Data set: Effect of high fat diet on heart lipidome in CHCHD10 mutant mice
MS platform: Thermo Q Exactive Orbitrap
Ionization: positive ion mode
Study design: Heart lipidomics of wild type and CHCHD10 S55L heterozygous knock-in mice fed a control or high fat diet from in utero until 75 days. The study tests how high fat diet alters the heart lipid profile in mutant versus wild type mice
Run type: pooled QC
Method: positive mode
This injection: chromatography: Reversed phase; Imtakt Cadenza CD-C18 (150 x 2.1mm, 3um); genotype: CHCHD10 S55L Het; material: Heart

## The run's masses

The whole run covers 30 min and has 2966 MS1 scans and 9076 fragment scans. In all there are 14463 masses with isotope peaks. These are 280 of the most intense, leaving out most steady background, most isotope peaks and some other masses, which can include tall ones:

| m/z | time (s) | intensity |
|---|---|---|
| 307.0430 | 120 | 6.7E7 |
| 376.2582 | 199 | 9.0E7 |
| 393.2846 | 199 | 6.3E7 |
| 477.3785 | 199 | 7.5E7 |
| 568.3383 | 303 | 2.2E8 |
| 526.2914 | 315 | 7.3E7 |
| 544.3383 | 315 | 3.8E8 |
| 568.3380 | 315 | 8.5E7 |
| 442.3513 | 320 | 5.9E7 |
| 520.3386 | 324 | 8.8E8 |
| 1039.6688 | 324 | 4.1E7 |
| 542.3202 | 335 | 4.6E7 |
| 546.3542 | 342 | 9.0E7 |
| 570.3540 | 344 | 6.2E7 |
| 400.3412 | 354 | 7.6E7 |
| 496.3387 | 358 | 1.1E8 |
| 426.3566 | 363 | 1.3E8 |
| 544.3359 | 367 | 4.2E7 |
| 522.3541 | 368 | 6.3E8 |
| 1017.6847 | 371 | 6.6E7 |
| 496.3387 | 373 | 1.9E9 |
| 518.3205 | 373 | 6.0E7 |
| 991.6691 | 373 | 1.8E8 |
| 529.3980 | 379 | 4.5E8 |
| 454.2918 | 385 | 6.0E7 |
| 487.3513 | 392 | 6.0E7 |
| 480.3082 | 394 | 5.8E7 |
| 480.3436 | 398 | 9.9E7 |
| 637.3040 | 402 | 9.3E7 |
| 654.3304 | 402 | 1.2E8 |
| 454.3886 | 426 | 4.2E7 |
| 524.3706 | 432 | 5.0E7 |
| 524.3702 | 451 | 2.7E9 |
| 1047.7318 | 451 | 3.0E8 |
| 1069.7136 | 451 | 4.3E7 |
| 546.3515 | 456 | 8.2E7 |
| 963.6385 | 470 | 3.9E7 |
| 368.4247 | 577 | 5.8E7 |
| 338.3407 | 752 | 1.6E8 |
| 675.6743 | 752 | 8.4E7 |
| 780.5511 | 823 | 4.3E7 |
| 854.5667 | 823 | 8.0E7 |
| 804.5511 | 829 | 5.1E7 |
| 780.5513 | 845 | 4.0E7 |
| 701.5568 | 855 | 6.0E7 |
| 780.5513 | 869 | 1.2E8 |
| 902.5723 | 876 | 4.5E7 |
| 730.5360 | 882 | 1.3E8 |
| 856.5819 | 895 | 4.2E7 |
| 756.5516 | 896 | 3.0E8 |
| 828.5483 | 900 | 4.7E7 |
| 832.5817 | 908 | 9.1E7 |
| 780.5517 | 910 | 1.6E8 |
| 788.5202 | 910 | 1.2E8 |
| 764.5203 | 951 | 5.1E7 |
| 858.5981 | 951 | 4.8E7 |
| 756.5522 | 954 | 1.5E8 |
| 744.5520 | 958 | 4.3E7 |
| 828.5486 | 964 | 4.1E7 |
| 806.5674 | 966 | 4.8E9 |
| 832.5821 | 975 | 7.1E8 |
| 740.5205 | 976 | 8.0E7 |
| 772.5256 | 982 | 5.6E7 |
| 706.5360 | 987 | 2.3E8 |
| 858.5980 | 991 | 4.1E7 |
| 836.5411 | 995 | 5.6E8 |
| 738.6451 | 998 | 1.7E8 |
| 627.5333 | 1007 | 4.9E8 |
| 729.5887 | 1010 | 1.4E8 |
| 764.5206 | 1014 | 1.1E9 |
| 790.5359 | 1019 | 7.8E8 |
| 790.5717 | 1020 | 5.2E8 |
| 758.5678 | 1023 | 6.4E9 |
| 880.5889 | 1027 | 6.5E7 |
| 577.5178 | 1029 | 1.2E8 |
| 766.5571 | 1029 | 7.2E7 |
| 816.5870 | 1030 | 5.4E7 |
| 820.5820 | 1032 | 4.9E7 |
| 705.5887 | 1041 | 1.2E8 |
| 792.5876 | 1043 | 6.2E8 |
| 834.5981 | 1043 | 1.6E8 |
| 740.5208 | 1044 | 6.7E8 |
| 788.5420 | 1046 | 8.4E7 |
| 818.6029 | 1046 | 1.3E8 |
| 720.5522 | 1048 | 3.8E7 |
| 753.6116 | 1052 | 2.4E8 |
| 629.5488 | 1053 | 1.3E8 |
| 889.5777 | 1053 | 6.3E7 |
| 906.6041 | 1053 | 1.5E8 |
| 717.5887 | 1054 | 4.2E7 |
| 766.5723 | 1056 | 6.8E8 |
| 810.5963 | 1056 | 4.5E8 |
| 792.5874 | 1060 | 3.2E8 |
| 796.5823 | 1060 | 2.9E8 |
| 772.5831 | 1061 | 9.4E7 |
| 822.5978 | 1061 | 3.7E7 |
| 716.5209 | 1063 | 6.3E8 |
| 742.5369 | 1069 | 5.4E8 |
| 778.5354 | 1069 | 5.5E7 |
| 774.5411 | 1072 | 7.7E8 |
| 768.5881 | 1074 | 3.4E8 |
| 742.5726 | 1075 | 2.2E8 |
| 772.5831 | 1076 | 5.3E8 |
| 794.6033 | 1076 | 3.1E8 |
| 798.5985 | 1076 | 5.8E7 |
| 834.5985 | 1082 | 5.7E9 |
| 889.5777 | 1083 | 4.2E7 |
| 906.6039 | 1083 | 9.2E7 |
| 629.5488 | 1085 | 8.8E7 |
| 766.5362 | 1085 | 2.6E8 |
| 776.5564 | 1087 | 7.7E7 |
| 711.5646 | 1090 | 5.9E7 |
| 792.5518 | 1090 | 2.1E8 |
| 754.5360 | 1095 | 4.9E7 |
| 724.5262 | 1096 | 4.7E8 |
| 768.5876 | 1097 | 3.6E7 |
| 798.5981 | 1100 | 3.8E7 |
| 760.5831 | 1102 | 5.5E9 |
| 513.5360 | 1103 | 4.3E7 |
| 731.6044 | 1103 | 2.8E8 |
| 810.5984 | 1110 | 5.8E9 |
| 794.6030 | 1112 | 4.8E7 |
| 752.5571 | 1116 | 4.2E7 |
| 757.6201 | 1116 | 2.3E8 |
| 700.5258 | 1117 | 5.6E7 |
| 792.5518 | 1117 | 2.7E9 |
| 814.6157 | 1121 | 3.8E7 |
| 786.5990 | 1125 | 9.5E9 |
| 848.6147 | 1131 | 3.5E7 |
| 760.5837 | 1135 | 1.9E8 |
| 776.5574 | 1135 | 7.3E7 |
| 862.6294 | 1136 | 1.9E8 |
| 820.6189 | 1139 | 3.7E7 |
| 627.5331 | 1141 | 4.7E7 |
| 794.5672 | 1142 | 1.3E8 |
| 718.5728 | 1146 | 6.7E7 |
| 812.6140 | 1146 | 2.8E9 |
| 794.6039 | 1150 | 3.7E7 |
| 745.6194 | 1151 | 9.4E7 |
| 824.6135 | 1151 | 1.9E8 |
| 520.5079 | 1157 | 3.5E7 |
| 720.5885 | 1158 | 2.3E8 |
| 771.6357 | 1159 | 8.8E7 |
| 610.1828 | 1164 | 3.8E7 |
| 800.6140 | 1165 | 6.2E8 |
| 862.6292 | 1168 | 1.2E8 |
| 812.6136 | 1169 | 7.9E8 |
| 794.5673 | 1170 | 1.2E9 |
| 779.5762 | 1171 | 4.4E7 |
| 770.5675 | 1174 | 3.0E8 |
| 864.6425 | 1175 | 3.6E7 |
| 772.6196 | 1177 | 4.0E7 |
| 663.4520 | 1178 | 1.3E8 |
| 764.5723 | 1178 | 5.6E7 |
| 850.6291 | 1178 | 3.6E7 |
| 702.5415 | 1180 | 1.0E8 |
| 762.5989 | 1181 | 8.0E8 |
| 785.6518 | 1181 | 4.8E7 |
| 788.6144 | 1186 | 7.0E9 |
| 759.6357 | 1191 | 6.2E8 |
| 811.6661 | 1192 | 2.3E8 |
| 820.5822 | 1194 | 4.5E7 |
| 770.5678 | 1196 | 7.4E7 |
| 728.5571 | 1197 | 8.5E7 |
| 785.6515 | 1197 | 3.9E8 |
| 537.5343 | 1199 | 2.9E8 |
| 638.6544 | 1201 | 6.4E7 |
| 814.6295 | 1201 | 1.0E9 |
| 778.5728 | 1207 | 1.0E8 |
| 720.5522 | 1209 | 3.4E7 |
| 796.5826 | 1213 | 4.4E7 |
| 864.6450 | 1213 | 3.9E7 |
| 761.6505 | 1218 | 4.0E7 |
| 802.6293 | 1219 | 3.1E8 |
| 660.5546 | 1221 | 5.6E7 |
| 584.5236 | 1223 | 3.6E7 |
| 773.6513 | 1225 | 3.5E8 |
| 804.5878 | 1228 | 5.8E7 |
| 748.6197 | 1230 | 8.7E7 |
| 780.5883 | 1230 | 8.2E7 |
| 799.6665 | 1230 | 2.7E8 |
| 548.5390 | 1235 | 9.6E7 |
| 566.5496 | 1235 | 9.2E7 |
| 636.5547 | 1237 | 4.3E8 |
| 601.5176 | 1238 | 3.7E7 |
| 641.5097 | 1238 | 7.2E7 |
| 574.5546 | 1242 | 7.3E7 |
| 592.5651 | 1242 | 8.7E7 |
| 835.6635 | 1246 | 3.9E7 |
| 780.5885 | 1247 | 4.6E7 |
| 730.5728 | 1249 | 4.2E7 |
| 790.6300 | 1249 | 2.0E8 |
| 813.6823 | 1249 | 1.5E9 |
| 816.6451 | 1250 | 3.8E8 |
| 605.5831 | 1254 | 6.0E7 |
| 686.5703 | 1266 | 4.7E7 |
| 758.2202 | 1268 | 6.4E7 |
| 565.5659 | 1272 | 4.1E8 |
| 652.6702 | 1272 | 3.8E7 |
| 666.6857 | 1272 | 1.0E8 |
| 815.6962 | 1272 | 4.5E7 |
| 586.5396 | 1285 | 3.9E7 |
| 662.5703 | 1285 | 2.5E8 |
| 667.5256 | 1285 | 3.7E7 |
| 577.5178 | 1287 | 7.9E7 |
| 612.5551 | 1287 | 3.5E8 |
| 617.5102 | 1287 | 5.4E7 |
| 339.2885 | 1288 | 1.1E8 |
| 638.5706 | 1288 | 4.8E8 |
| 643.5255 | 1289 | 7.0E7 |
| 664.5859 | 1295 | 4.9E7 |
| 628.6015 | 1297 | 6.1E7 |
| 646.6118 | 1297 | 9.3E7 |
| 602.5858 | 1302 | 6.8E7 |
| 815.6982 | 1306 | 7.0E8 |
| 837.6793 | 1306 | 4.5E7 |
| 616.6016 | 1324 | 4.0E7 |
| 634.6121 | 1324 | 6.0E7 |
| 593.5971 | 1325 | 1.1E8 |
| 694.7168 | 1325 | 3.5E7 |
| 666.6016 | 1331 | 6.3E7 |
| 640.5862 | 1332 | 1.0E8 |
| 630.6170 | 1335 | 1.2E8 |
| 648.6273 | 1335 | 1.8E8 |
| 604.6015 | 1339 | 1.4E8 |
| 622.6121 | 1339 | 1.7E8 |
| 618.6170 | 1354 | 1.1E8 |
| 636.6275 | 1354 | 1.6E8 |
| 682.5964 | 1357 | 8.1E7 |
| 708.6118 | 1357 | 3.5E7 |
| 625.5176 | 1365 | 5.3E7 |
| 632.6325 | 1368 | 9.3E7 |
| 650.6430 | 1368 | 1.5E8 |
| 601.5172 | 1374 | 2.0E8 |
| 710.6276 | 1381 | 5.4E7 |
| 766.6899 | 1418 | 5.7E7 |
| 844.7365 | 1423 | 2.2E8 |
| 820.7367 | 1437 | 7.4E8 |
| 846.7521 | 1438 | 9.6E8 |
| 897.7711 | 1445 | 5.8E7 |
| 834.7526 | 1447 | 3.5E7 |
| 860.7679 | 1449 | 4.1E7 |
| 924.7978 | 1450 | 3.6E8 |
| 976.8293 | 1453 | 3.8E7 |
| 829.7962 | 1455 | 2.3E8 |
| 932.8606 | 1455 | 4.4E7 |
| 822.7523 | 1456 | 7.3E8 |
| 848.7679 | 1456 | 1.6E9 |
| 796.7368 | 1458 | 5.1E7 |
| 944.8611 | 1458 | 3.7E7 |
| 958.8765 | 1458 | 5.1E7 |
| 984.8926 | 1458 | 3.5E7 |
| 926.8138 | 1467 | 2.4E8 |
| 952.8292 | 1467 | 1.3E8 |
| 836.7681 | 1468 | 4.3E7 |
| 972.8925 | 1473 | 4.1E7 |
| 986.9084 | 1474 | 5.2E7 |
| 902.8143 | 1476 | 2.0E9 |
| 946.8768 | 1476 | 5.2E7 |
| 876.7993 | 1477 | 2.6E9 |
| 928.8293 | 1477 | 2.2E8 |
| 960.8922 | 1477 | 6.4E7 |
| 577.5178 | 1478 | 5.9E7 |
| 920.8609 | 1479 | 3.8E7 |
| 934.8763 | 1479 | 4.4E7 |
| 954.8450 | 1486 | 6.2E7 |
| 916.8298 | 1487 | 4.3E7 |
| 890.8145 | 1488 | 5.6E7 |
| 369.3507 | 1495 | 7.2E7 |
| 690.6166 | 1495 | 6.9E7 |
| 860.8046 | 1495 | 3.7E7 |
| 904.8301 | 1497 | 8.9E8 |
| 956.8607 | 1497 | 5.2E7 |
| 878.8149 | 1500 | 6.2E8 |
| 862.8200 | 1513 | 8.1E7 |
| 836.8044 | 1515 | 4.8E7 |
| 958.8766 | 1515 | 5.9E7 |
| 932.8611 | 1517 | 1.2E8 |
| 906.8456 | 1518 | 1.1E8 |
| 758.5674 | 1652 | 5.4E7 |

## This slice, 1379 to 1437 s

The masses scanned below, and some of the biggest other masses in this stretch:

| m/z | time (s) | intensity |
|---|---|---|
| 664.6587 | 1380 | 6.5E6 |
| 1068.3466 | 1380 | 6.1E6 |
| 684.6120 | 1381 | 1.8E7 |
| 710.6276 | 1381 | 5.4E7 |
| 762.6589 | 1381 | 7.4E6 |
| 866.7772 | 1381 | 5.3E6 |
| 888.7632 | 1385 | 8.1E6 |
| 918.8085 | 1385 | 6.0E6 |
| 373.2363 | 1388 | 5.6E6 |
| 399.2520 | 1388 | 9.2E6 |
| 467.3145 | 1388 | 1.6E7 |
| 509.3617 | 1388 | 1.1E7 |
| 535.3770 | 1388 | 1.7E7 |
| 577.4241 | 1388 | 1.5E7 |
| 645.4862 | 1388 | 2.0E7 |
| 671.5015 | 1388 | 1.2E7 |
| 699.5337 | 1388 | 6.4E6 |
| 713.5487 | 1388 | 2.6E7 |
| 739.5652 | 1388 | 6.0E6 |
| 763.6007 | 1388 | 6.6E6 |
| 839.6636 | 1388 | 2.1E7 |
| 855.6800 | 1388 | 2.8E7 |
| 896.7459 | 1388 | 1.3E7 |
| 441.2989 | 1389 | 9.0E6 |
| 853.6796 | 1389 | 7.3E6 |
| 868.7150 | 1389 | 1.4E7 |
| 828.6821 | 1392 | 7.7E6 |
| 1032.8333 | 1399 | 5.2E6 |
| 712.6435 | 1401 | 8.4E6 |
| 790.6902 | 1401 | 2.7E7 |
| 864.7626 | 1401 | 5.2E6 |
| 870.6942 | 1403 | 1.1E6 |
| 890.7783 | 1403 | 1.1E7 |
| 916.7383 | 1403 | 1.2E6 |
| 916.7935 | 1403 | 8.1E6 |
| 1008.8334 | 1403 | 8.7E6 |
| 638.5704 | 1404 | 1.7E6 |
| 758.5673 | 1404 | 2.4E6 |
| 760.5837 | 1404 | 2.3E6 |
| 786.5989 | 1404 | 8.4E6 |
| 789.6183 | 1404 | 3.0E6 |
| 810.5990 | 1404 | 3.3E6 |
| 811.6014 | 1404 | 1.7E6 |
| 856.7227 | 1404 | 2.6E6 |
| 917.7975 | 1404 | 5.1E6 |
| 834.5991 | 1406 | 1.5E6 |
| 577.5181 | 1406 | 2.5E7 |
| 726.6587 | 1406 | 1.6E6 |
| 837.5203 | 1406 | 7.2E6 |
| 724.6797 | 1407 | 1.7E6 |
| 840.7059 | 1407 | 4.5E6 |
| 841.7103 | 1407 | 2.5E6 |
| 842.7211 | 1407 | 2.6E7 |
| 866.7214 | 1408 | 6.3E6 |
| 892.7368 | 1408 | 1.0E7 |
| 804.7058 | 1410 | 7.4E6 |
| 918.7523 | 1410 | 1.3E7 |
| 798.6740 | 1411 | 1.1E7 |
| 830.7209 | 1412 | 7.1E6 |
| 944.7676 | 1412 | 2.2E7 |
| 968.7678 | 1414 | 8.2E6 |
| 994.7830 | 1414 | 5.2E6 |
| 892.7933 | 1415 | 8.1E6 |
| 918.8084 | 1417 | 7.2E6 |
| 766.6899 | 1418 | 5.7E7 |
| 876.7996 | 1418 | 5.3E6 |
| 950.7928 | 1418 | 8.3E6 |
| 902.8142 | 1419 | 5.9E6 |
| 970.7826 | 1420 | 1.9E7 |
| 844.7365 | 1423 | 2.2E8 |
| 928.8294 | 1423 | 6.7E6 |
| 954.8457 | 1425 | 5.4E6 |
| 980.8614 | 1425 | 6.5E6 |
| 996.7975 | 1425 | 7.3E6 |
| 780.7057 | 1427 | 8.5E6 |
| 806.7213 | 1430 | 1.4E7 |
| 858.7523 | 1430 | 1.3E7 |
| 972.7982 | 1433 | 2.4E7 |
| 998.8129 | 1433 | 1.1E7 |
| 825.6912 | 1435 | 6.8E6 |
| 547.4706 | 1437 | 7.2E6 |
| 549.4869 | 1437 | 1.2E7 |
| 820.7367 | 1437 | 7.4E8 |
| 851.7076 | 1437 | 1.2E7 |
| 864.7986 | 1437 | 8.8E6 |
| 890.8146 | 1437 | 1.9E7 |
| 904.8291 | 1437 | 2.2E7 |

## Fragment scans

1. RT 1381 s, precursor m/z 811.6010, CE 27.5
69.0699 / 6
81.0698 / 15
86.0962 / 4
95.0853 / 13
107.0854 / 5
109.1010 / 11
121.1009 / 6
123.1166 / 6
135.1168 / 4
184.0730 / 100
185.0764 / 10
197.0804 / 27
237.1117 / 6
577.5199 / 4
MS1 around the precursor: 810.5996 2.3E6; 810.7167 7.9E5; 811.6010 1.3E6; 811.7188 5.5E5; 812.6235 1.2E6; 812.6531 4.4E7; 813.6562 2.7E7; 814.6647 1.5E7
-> [M+H]+ of PC 38:4, C46H84NO8P. What was isolated is the M+1 isotope of that ion.

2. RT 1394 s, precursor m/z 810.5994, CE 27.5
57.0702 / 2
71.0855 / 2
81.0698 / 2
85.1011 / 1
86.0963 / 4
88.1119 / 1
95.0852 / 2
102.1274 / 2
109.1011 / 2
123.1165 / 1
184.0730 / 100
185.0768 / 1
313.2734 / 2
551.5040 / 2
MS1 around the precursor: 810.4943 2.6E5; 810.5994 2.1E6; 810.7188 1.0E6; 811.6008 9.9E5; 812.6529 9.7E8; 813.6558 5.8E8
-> [M+H]+ of PC 38:4, C46H84NO8P (rule-based lipid annotation). Sum composition; the individual chains are not resolved.

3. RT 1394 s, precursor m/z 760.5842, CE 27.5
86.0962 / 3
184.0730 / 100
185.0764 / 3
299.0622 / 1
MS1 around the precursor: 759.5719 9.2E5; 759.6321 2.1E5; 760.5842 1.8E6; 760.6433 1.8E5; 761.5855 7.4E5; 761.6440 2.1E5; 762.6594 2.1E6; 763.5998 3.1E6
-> Likely formula C42H82NO8P ([M+H]+, ion C42H83NO8P+). Class: Glycerophospholipids.

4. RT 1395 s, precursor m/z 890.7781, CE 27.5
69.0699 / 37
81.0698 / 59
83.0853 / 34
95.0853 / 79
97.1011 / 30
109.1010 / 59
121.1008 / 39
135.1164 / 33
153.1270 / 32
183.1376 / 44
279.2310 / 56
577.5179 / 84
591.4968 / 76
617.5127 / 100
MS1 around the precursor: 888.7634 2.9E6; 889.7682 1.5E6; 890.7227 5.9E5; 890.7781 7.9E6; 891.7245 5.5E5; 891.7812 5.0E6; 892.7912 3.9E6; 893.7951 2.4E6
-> Ion formula probably C55H104NO7+.
Peak formulas, by exact mass:
- 69.0699 = C5H9+
- 81.0698 = C6H9+
- 83.0853 = C6H11+
- 95.0853 = C7H11+
- 97.1011 = C7H13+
- 109.1010 = C8H13+
- 121.1008 = C9H13+
- 135.1164 = C10H15+
- 153.1270 = C10H17O+
- 183.1376 = C11H19O2+
- 279.2310 = C18H31O2+
- 577.5179 = C37H69O4+
- 591.4968 = C37H67O5+
- 617.5127 = C39H69O5+

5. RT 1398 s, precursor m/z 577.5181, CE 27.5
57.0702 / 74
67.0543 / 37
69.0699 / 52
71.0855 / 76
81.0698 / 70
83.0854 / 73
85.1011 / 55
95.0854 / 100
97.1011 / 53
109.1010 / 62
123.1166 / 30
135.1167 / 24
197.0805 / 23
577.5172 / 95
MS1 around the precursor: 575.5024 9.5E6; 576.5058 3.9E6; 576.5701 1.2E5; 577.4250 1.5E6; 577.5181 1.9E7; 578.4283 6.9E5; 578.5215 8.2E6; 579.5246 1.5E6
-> The ion is C37H69O4+. Class: Glycerolipids.
Peak formulas, by exact mass:
- 57.0702 = C4H9+
- 67.0543 = C5H7+
- 69.0699 = C5H9+
- 71.0855 = C5H11+
- 81.0698 = C6H9+
- 83.0854 = C6H11+
- 85.1011 = C6H13+
- 95.0854 = C7H11+
- 97.1011 = C7H13+
- 109.1010 = C8H13+
- 123.1166 = C9H15+
- 135.1167 = C10H15+
- 197.0805 = C10H13O4+
- 577.5172 = C37H69O4+ (precursor)

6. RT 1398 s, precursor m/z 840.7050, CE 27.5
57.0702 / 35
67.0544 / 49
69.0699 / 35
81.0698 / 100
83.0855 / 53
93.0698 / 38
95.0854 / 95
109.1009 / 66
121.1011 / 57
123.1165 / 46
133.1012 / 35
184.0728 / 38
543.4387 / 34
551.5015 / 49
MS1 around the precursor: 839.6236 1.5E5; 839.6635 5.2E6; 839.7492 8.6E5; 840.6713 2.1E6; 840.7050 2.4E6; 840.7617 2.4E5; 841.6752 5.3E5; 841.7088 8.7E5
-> Lipid: TG 50:6 (C53H90O6, [M+NH4]+). Only the total of carbons and double bonds is known.
Peak formulas, by exact mass:
- 57.0702 = C4H9+
- 67.0544 = C5H7+
- 69.0699 = C5H9+
- 81.0698 = C6H9+
- 83.0855 = C6H11+
- 93.0698 = C7H9+
- 95.0854 = C7H11+
- 109.1009 = C8H13+
- 121.1011 = C9H13+
- 123.1165 = C9H15+
- 133.1012 = C10H13+
- 543.4387 = C35H59O4+
- 551.5015 = C35H67O4+

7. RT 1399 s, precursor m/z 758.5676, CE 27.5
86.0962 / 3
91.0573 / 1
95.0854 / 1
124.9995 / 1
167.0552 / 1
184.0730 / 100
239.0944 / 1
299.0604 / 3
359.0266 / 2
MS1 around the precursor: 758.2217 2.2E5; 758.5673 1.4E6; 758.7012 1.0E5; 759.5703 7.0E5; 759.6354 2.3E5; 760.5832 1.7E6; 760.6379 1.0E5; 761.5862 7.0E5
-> PC 34:2, C42H80NO8P, [M+H]+; phosphatidylcholine by its class-specific fragments.

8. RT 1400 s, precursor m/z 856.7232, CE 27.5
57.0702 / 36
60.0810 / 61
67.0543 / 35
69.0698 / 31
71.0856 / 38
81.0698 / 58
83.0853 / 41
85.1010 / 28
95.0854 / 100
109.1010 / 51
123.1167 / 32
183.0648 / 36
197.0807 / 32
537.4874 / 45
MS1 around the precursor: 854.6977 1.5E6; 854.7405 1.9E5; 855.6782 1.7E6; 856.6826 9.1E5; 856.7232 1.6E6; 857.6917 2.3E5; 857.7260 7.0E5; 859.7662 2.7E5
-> By mass alone: 123.1167 C9H15+, 109.1010 C8H13+, 95.0854 C7H11+, 85.1010 C6H13+, 83.0853 C6H11+, 81.0698 C6H9+, 71.0856 C5H11+, 69.0698 C5H9+, 67.0543 C5H7+, 60.0810 C3H10N+, 57.0702 C4H9+.

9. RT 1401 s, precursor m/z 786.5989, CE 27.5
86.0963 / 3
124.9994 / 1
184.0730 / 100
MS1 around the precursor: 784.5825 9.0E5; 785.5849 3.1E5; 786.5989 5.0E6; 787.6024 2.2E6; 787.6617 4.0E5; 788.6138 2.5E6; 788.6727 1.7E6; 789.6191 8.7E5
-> The ion is C44H85NO8P+. Class: Glycerophospholipids.

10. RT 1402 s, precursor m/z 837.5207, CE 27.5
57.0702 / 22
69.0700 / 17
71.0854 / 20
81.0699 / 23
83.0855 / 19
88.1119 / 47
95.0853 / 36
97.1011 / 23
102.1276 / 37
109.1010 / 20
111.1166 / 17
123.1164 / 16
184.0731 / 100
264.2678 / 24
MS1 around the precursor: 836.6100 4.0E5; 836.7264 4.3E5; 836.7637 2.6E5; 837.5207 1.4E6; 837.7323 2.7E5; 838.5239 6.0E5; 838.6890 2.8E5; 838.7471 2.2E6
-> By mass alone: 123.1164 C9H15+, 111.1166 C8H15+, 109.1010 C8H13+, 102.1276 C6H16N+, 97.1011 C7H13+, 95.0853 C7H11+, 88.1119 C5H14N+, 83.0855 C6H11+, 81.0699 C6H9+, 71.0854 C5H11+, 69.0700 C5H9+, 57.0702 C4H9+.

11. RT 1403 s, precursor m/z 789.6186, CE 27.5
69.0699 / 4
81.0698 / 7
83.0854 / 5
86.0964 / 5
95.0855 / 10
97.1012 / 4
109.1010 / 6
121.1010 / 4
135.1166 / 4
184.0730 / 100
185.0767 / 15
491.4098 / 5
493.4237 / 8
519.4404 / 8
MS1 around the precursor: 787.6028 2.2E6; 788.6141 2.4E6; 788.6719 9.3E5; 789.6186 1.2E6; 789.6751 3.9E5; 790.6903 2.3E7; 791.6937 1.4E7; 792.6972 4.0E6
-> Likely the lipid PC 36:1 (C44H86NO8P, [M+H]+). What was isolated is the M+1 isotope of that ion.

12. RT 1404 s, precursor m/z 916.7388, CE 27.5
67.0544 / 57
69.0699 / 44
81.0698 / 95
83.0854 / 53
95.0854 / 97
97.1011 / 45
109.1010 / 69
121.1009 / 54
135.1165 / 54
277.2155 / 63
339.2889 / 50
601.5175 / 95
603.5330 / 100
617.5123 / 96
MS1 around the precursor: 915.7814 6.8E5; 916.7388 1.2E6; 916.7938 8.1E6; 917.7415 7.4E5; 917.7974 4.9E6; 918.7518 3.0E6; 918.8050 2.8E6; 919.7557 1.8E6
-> Ion formula probably C59H98NO6+. The spectrum may be mixed.
Peak formulas, by exact mass:
- 67.0544 = C5H7+
- 69.0699 = C5H9+
- 81.0698 = C6H9+
- 83.0854 = C6H11+
- 95.0854 = C7H11+
- 97.1011 = C7H13+
- 109.1010 = C8H13+
- 121.1009 = C9H13+
- 135.1165 = C10H15+
- 277.2155 = C18H29O2+
- 339.2889 = C21H39O3+
- 601.5175 = C39H69O4+
- 603.5330 = C39H71O4+
- 617.5123 = C39H69O5+

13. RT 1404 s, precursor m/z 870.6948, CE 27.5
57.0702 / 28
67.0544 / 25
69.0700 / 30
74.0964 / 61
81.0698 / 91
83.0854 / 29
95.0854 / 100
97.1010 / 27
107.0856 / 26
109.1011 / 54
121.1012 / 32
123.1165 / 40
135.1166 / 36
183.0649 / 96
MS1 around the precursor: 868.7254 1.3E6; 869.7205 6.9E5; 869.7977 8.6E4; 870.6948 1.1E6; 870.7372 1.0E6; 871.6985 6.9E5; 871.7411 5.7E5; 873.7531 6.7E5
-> By mass alone: 135.1166 C10H15+, 123.1165 C9H15+, 121.1012 C9H13+, 109.1011 C8H13+, 107.0856 C8H11+, 97.1010 C7H13+, 95.0854 C7H11+, 83.0854 C6H11+, 81.0698 C6H9+, 74.0964 C4H12N+, 69.0700 C5H9+, 67.0544 C5H7+, 57.0702 C4H9+. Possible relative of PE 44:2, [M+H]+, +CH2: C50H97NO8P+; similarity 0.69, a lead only.

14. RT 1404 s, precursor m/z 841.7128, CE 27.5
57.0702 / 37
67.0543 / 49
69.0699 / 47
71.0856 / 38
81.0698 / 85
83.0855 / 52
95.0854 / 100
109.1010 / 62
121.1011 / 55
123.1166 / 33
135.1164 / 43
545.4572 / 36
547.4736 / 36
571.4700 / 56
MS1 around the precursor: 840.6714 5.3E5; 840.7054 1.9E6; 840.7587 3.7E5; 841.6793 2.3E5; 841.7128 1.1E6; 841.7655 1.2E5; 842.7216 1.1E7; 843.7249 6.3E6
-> By mass alone: 135.1164 C10H15+, 123.1166 C9H15+, 121.1011 C9H13+, 109.1010 C8H13+, 95.0854 C7H11+, 83.0855 C6H11+, 81.0698 C6H9+, 71.0856 C5H11+, 69.0699 C5H9+, 67.0543 C5H7+, 57.0702 C4H9+.

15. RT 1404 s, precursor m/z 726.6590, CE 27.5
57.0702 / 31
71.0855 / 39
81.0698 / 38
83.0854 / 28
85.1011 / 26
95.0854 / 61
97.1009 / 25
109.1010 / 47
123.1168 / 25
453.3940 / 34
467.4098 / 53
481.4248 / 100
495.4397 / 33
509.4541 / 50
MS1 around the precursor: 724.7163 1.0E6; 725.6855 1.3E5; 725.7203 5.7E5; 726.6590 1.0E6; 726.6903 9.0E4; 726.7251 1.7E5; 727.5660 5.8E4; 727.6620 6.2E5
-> The ion is C44H88NO6+. Class: Glycerolipids.
Peak formulas, by exact mass:
- 57.0702 = C4H9+
- 71.0855 = C5H11+
- 81.0698 = C6H9+
- 83.0854 = C6H11+
- 85.1011 = C6H13+
- 95.0854 = C7H11+
- 97.1009 = C7H13+
- 109.1010 = C8H13+
- 123.1168 = C9H15+
- 453.3940 = C28H53O4+
- 467.4098 = C29H55O4+
- 481.4248 = C30H57O4+
- 495.4397 = C31H59O4+
- 509.4541 = C32H61O4+

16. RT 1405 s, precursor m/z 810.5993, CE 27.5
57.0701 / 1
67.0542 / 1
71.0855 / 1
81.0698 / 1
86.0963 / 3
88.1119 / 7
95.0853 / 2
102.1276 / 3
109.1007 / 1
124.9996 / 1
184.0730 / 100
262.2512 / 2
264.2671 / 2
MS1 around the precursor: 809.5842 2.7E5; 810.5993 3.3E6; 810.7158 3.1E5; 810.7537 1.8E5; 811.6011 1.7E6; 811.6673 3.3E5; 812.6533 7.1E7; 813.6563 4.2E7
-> Likely formula C46H84NO8P ([M+H]+, ion C46H85NO8P+). Class: Glycerophospholipids.
Peak formulas, by exact mass:
- 88.1119 = C5H14N+

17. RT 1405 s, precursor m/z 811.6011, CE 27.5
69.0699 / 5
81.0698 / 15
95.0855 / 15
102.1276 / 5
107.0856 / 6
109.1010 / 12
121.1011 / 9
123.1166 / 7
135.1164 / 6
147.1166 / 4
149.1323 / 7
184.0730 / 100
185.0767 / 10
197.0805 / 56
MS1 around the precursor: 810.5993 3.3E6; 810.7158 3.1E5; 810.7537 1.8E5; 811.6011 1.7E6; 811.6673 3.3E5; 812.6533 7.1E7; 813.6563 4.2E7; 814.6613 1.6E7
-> [M+H]+ of PC 38:4, C46H84NO8P. What was isolated is the M+1 isotope of that ion.

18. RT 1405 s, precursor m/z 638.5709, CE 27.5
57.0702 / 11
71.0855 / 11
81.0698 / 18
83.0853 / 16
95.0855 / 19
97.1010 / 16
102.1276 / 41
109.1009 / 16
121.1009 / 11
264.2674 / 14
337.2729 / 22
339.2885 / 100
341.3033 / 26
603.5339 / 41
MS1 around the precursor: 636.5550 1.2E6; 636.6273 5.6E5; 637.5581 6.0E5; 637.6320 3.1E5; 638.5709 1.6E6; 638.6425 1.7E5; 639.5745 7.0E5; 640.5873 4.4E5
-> The ion is C39H76NO5+. Class: Glycerolipids.
Peak formulas, by exact mass:
- 57.0702 = C4H9+
- 71.0855 = C5H11+
- 81.0698 = C6H9+
- 83.0853 = C6H11+
- 95.0855 = C7H11+
- 97.1010 = C7H13+
- 109.1009 = C8H13+
- 121.1009 = C9H13+
- 264.2674 = C18H34N+
- 337.2729 = C21H37O3+
- 339.2885 = C21H39O3+
- 341.3033 = C21H41O3+
- 603.5339 = C39H71O4+ loss of H2O + NH3

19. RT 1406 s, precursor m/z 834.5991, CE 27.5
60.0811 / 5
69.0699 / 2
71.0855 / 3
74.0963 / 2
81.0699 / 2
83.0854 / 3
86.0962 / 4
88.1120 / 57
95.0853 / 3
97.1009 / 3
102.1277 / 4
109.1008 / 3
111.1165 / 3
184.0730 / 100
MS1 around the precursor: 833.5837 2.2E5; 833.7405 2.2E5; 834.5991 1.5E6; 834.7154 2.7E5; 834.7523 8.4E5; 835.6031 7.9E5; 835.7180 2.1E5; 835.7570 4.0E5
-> Likely formula C48H84NO8P ([M+H]+, ion C48H85NO8P+). Class: Glycerophospholipids.
Peak formulas, by exact mass:
- 60.0811 = C3H10N+
- 86.0962 = C5H12N+
- 88.1120 = C5H14N+
- 102.1277 = C6H16N+

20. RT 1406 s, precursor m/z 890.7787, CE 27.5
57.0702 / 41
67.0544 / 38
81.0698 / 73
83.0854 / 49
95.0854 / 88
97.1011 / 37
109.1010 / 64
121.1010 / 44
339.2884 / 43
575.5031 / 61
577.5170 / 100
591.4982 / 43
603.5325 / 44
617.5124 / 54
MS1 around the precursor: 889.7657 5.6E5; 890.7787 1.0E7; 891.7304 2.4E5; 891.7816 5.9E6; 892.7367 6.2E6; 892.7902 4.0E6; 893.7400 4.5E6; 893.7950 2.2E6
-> Ion formula probably C55H104NO7+.
Peak formulas, by exact mass:
- 57.0702 = C4H9+
- 67.0544 = C5H7+
- 81.0698 = C6H9+
- 83.0854 = C6H11+
- 95.0854 = C7H11+
- 97.1011 = C7H13+
- 109.1010 = C8H13+
- 121.1010 = C9H13+
- 339.2884 = C21H39O3+
- 575.5031 = C37H67O4+
- 577.5170 = C37H69O4+
- 591.4982 = C37H67O5+
- 603.5325 = C39H71O4+
- 617.5124 = C39H69O5+

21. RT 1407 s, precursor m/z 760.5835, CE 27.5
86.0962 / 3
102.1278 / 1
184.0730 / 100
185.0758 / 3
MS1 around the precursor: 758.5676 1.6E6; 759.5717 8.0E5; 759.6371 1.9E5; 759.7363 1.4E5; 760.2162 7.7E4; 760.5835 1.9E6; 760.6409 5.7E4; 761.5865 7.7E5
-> [M+H]+ of PC 34:1, C42H82NO8P.

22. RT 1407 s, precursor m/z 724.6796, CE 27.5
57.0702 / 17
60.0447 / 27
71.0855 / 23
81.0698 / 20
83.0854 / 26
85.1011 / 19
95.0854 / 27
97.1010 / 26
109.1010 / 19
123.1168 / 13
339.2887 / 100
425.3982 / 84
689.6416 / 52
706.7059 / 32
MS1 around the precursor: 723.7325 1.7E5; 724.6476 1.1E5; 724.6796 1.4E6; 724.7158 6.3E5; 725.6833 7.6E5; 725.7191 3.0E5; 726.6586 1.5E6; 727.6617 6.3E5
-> Ion formula probably C45H90NO5+. Class: Glycerolipids.
Peak formulas, by exact mass:
- 57.0702 = C4H9+
- 71.0855 = C5H11+
- 81.0698 = C6H9+
- 83.0854 = C6H11+
- 85.1011 = C6H13+
- 95.0854 = C7H11+
- 97.1010 = C7H13+
- 109.1010 = C8H13+
- 123.1168 = C9H15+
- 339.2887 = C21H39O3+
- 425.3982 = C27H53O3+
- 689.6416 = C45H85O4+ loss of H2O + NH3

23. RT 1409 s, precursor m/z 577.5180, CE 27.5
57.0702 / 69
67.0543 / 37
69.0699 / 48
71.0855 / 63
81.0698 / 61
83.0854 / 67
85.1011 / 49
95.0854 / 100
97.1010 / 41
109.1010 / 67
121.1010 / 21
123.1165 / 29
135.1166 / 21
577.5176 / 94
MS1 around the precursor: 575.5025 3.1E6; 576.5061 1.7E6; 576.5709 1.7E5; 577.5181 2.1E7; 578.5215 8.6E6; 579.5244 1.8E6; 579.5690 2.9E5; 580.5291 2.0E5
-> The ion is C37H69O4+. Class: Glycerolipids.
Peak formulas, by exact mass:
- 57.0702 = C4H9+
- 67.0543 = C5H7+
- 69.0699 = C5H9+
- 71.0855 = C5H11+
- 81.0698 = C6H9+
- 83.0854 = C6H11+
- 85.1011 = C6H13+
- 95.0854 = C7H11+
- 97.1010 = C7H13+
- 109.1010 = C8H13+
- 121.1010 = C9H13+
- 123.1165 = C9H15+
- 135.1166 = C10H15+
- 577.5176 = C37H69O4+ (precursor)

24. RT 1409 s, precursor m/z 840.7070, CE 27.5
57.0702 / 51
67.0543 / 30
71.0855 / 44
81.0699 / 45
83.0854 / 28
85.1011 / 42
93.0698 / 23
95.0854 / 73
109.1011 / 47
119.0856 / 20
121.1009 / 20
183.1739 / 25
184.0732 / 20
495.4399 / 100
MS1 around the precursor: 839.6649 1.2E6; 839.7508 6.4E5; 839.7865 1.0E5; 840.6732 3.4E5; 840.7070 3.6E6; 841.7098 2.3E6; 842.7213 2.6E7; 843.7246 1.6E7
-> The ion is C53H94NO6+. Class: Glycerolipids.
Peak formulas, by exact mass:
- 57.0702 = C4H9+
- 67.0543 = C5H7+
- 71.0855 = C5H11+
- 81.0699 = C6H9+
- 83.0854 = C6H11+
- 85.1011 = C6H13+
- 93.0698 = C7H9+
- 95.0854 = C7H11+
- 109.1011 = C8H13+
- 119.0856 = C9H11+
- 121.1009 = C9H13+
- 183.1739 = C12H23O+
- 495.4399 = C31H59O4+

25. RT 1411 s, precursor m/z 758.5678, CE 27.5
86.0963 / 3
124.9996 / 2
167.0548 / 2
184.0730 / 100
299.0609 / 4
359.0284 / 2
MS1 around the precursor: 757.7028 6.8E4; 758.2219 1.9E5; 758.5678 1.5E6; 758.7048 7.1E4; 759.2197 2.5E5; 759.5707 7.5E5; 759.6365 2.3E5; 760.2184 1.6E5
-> Lipid: PC 34:2 (C42H80NO8P, [M+H]+). Sum composition; the individual chains are not resolved.

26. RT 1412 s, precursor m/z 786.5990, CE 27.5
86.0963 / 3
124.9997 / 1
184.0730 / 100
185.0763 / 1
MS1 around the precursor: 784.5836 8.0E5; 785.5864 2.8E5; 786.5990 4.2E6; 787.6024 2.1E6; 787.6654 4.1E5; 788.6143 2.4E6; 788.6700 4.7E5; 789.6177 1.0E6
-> The ion is C44H85NO8P+. Class: Glycerophospholipids.

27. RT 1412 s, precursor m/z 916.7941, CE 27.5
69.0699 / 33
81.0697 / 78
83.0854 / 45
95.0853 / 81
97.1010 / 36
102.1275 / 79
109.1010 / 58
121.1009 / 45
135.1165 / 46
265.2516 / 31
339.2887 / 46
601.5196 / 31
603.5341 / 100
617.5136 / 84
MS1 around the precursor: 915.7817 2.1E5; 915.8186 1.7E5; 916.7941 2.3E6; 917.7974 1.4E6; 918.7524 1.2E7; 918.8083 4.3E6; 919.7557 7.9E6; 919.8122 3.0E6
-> The ion is C57H106NO7+. Class: Glycerolipids.
Peak formulas, by exact mass:
- 69.0699 = C5H9+
- 81.0697 = C6H9+
- 83.0854 = C6H11+
- 95.0853 = C7H11+
- 97.1010 = C7H13+
- 109.1010 = C8H13+
- 121.1009 = C9H13+
- 135.1165 = C10H15+
- 265.2516 = C18H33O+
- 339.2887 = C21H39O3+
- 601.5196 = C39H69O4+
- 603.5341 = C39H71O4+
- 617.5136 = C39H69O5+

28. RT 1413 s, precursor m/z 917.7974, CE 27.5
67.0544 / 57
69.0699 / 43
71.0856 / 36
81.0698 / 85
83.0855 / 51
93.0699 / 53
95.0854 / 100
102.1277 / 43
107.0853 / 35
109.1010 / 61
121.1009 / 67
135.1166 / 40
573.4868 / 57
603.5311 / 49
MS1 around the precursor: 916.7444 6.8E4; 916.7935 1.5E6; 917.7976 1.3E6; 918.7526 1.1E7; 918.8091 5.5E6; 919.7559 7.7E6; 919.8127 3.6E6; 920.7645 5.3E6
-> Ion formula probably C57H106NO7+. What was isolated is the M+1 isotope of that ion.

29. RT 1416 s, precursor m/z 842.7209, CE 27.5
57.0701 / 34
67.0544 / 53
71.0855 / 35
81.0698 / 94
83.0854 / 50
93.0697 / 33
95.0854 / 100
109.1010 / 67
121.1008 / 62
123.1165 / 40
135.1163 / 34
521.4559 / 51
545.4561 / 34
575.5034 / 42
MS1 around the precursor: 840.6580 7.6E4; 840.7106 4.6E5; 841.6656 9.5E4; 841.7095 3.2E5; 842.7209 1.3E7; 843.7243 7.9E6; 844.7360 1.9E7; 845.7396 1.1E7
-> triacylglycerol; TG 50:5; C53H92O6; [M+NH4]+. Sum composition; the individual chains are not resolved.
Peak formulas, by exact mass:
- 57.0701 = C4H9+
- 67.0544 = C5H7+
- 71.0855 = C5H11+
- 81.0698 = C6H9+
- 83.0854 = C6H11+
- 93.0697 = C7H9+
- 95.0854 = C7H11+
- 109.1010 = C8H13+
- 121.1008 = C9H13+
- 123.1165 = C9H15+
- 135.1163 = C10H15+
- 521.4559 = C33H61O4+
- 545.4561 = C35H61O4+
- 575.5034 = C37H67O4+

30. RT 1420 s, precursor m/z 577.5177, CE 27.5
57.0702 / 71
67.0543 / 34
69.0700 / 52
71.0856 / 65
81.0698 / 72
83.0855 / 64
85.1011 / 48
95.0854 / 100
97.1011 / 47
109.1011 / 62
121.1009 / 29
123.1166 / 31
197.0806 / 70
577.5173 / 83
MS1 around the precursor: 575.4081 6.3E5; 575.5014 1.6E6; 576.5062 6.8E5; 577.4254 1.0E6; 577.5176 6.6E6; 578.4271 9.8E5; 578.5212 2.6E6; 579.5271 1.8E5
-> The ion is C37H69O4+. Class: Glycerolipids.
Peak formulas, by exact mass:
- 57.0702 = C4H9+
- 67.0543 = C5H7+
- 69.0700 = C5H9+
- 71.0856 = C5H11+
- 81.0698 = C6H9+
- 83.0855 = C6H11+
- 85.1011 = C6H13+
- 95.0854 = C7H11+
- 97.1011 = C7H13+
- 109.1011 = C8H13+
- 121.1009 = C9H13+
- 123.1166 = C9H15+
- 197.0806 = C10H13O4+
- 577.5173 = C37H69O4+ (precursor)

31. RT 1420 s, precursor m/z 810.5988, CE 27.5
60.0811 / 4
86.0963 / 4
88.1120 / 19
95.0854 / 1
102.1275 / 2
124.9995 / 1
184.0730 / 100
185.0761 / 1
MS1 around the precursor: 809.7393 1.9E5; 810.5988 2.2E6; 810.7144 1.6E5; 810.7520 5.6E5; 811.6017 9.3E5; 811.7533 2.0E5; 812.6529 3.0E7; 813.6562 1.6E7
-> Likely formula C46H84NO8P ([M+H]+, ion C46H85NO8P+). Class: Glycerophospholipids.
Peak formulas, by exact mass:
- 88.1120 = C5H14N+

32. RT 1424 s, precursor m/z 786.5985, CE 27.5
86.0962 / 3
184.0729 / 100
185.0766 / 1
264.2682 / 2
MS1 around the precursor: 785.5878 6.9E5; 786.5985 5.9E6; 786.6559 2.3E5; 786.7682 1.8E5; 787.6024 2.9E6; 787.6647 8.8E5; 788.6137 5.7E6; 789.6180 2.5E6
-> The ion is C44H85NO8P+. Class: Glycerophospholipids.

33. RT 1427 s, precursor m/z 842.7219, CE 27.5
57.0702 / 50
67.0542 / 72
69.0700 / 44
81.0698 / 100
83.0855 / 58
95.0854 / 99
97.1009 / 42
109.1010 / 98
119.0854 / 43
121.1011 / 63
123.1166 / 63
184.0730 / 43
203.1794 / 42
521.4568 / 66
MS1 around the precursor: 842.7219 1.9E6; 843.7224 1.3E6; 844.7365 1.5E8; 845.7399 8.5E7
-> The ion is best explained as C53H96NO6+.
Peak formulas, by exact mass:
- 57.0702 = C4H9+
- 67.0542 = C5H7+
- 69.0700 = C5H9+
- 81.0698 = C6H9+
- 83.0855 = C6H11+
- 95.0854 = C7H11+
- 97.1009 = C7H13+
- 109.1010 = C8H13+
- 119.0854 = C9H11+
- 121.1011 = C9H13+
- 123.1166 = C9H15+
- 203.1794 = C15H23+
- 521.4568 = C33H61O4+

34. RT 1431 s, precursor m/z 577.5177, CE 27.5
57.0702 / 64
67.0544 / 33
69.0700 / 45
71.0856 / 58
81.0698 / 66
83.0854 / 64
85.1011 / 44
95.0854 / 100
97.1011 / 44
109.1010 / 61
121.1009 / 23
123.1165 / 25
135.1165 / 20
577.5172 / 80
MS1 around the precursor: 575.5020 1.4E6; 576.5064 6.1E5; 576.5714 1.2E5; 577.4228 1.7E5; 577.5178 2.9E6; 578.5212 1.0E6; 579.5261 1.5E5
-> The ion is C37H69O4+. Class: Glycerolipids.
Peak formulas, by exact mass:
- 57.0702 = C4H9+
- 67.0544 = C5H7+
- 69.0700 = C5H9+
- 71.0856 = C5H11+
- 81.0698 = C6H9+
- 83.0854 = C6H11+
- 85.1011 = C6H13+
- 95.0854 = C7H11+
- 97.1011 = C7H13+
- 109.1010 = C8H13+
- 121.1009 = C9H13+
- 123.1165 = C9H15+
- 135.1165 = C10H15+
- 577.5172 = C37H69O4+ (precursor)

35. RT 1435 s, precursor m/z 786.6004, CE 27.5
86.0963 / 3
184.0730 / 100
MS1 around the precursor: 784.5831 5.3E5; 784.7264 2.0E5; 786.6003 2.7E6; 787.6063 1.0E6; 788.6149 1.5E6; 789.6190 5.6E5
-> The ion is C44H85NO8P+. Class: Glycerophospholipids.

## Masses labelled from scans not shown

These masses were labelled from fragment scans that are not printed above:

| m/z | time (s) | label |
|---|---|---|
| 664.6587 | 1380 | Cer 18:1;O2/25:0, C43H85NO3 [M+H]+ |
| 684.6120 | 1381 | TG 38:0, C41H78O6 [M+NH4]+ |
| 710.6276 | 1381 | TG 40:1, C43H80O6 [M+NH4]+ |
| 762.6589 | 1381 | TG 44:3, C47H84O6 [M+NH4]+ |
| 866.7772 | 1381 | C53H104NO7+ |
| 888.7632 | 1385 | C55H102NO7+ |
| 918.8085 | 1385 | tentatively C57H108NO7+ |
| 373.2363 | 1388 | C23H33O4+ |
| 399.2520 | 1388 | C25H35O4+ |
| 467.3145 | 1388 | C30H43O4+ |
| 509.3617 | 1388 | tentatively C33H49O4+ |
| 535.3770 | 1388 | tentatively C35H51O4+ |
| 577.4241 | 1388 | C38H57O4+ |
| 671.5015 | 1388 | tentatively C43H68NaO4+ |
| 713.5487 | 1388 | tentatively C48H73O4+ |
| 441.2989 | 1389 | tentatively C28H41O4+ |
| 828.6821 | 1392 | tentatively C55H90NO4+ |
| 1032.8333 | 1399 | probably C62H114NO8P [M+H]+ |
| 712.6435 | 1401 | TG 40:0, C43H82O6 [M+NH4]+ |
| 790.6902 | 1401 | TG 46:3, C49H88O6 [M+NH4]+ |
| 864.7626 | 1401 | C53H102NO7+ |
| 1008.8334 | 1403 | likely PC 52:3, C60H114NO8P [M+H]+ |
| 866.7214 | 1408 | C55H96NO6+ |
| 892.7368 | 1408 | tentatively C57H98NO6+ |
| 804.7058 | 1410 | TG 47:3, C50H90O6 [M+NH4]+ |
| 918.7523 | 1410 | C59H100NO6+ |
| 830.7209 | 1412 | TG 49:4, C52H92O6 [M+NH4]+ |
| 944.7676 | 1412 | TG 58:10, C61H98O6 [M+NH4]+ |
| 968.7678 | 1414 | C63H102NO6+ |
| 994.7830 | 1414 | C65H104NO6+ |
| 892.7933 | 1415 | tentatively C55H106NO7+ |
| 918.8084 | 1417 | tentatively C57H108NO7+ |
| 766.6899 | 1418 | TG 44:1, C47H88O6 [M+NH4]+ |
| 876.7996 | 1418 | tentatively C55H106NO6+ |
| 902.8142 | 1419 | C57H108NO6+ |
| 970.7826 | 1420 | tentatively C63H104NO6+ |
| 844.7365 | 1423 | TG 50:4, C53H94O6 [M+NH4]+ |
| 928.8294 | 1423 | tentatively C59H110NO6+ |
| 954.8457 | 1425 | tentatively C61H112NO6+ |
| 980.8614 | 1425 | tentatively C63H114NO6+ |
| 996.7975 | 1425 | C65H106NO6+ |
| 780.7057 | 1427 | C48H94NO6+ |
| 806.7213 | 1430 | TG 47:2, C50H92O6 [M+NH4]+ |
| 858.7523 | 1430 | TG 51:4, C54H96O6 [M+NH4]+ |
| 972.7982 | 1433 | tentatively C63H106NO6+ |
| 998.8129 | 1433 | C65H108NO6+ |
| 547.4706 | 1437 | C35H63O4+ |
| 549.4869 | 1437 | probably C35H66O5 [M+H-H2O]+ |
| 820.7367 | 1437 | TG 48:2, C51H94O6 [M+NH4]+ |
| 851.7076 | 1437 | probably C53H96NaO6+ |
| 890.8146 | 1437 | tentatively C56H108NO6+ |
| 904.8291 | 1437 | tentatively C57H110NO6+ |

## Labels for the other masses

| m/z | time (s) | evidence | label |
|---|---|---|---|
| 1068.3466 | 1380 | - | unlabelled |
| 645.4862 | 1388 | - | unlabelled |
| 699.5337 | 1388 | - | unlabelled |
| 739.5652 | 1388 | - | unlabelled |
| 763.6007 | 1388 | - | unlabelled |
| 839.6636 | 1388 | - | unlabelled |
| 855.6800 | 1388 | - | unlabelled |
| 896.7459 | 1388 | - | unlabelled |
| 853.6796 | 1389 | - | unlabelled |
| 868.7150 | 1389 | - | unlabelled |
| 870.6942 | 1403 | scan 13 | unlabelled |
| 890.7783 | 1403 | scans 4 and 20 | tentatively C55H104NO7+ |
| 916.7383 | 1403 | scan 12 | tentatively C59H98NO6+ (the spectrum may be mixed) |
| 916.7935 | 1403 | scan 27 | C57H106NO7+ |
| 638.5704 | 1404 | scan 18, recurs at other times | C39H76NO5+ (perhaps background, or a peak's tail) |
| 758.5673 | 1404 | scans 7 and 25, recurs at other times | PC 34:2, C42H80NO8P [M+H]+ (perhaps background, or a peak's tail) |
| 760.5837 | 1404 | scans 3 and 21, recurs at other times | PC 34:1, C42H82NO8P [M+H]+ (perhaps background, or a peak's tail) |
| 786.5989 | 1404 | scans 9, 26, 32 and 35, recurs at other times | C44H85NO8P+ (perhaps background, or a peak's tail) |
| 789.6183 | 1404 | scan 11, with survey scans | probably an isotope peak of 788.6143 |
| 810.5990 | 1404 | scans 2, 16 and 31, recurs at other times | PC 38:4, C46H84NO8P [M+H]+ (perhaps background, or a peak's tail) |
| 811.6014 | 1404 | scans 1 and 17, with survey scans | probably an isotope peak of 810.5990 |
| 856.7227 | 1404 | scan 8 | unlabelled |
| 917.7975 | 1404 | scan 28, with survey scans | probably an isotope peak of 916.7935 |
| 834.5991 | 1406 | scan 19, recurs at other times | probably C48H84NO8P [M+H]+ (perhaps background, or a peak's tail) |
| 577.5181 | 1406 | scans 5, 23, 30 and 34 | C37H69O4+ |
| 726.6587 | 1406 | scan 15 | C44H88NO6+ |
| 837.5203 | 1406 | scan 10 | unlabelled |
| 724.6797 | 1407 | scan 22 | tentatively C45H90NO5+ |
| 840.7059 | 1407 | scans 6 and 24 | TG 50:6, C53H90O6 [M+NH4]+ |
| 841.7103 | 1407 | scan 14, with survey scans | probably an isotope peak of 840.7059 |
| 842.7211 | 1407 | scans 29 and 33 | TG 50:5, C53H92O6 [M+NH4]+ |
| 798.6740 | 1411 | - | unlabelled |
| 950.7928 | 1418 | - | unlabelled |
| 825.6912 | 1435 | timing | probably [M+Na]+ of the molecule that gives 820.7367 (TG 48:2) |
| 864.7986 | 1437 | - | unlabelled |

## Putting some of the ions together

- At 1437 s, 2 masses probably come from one molecule, TG 48:2 (C51H94O6): 820.7367 [M+NH4]+ and 825.6912 [M+Na]+.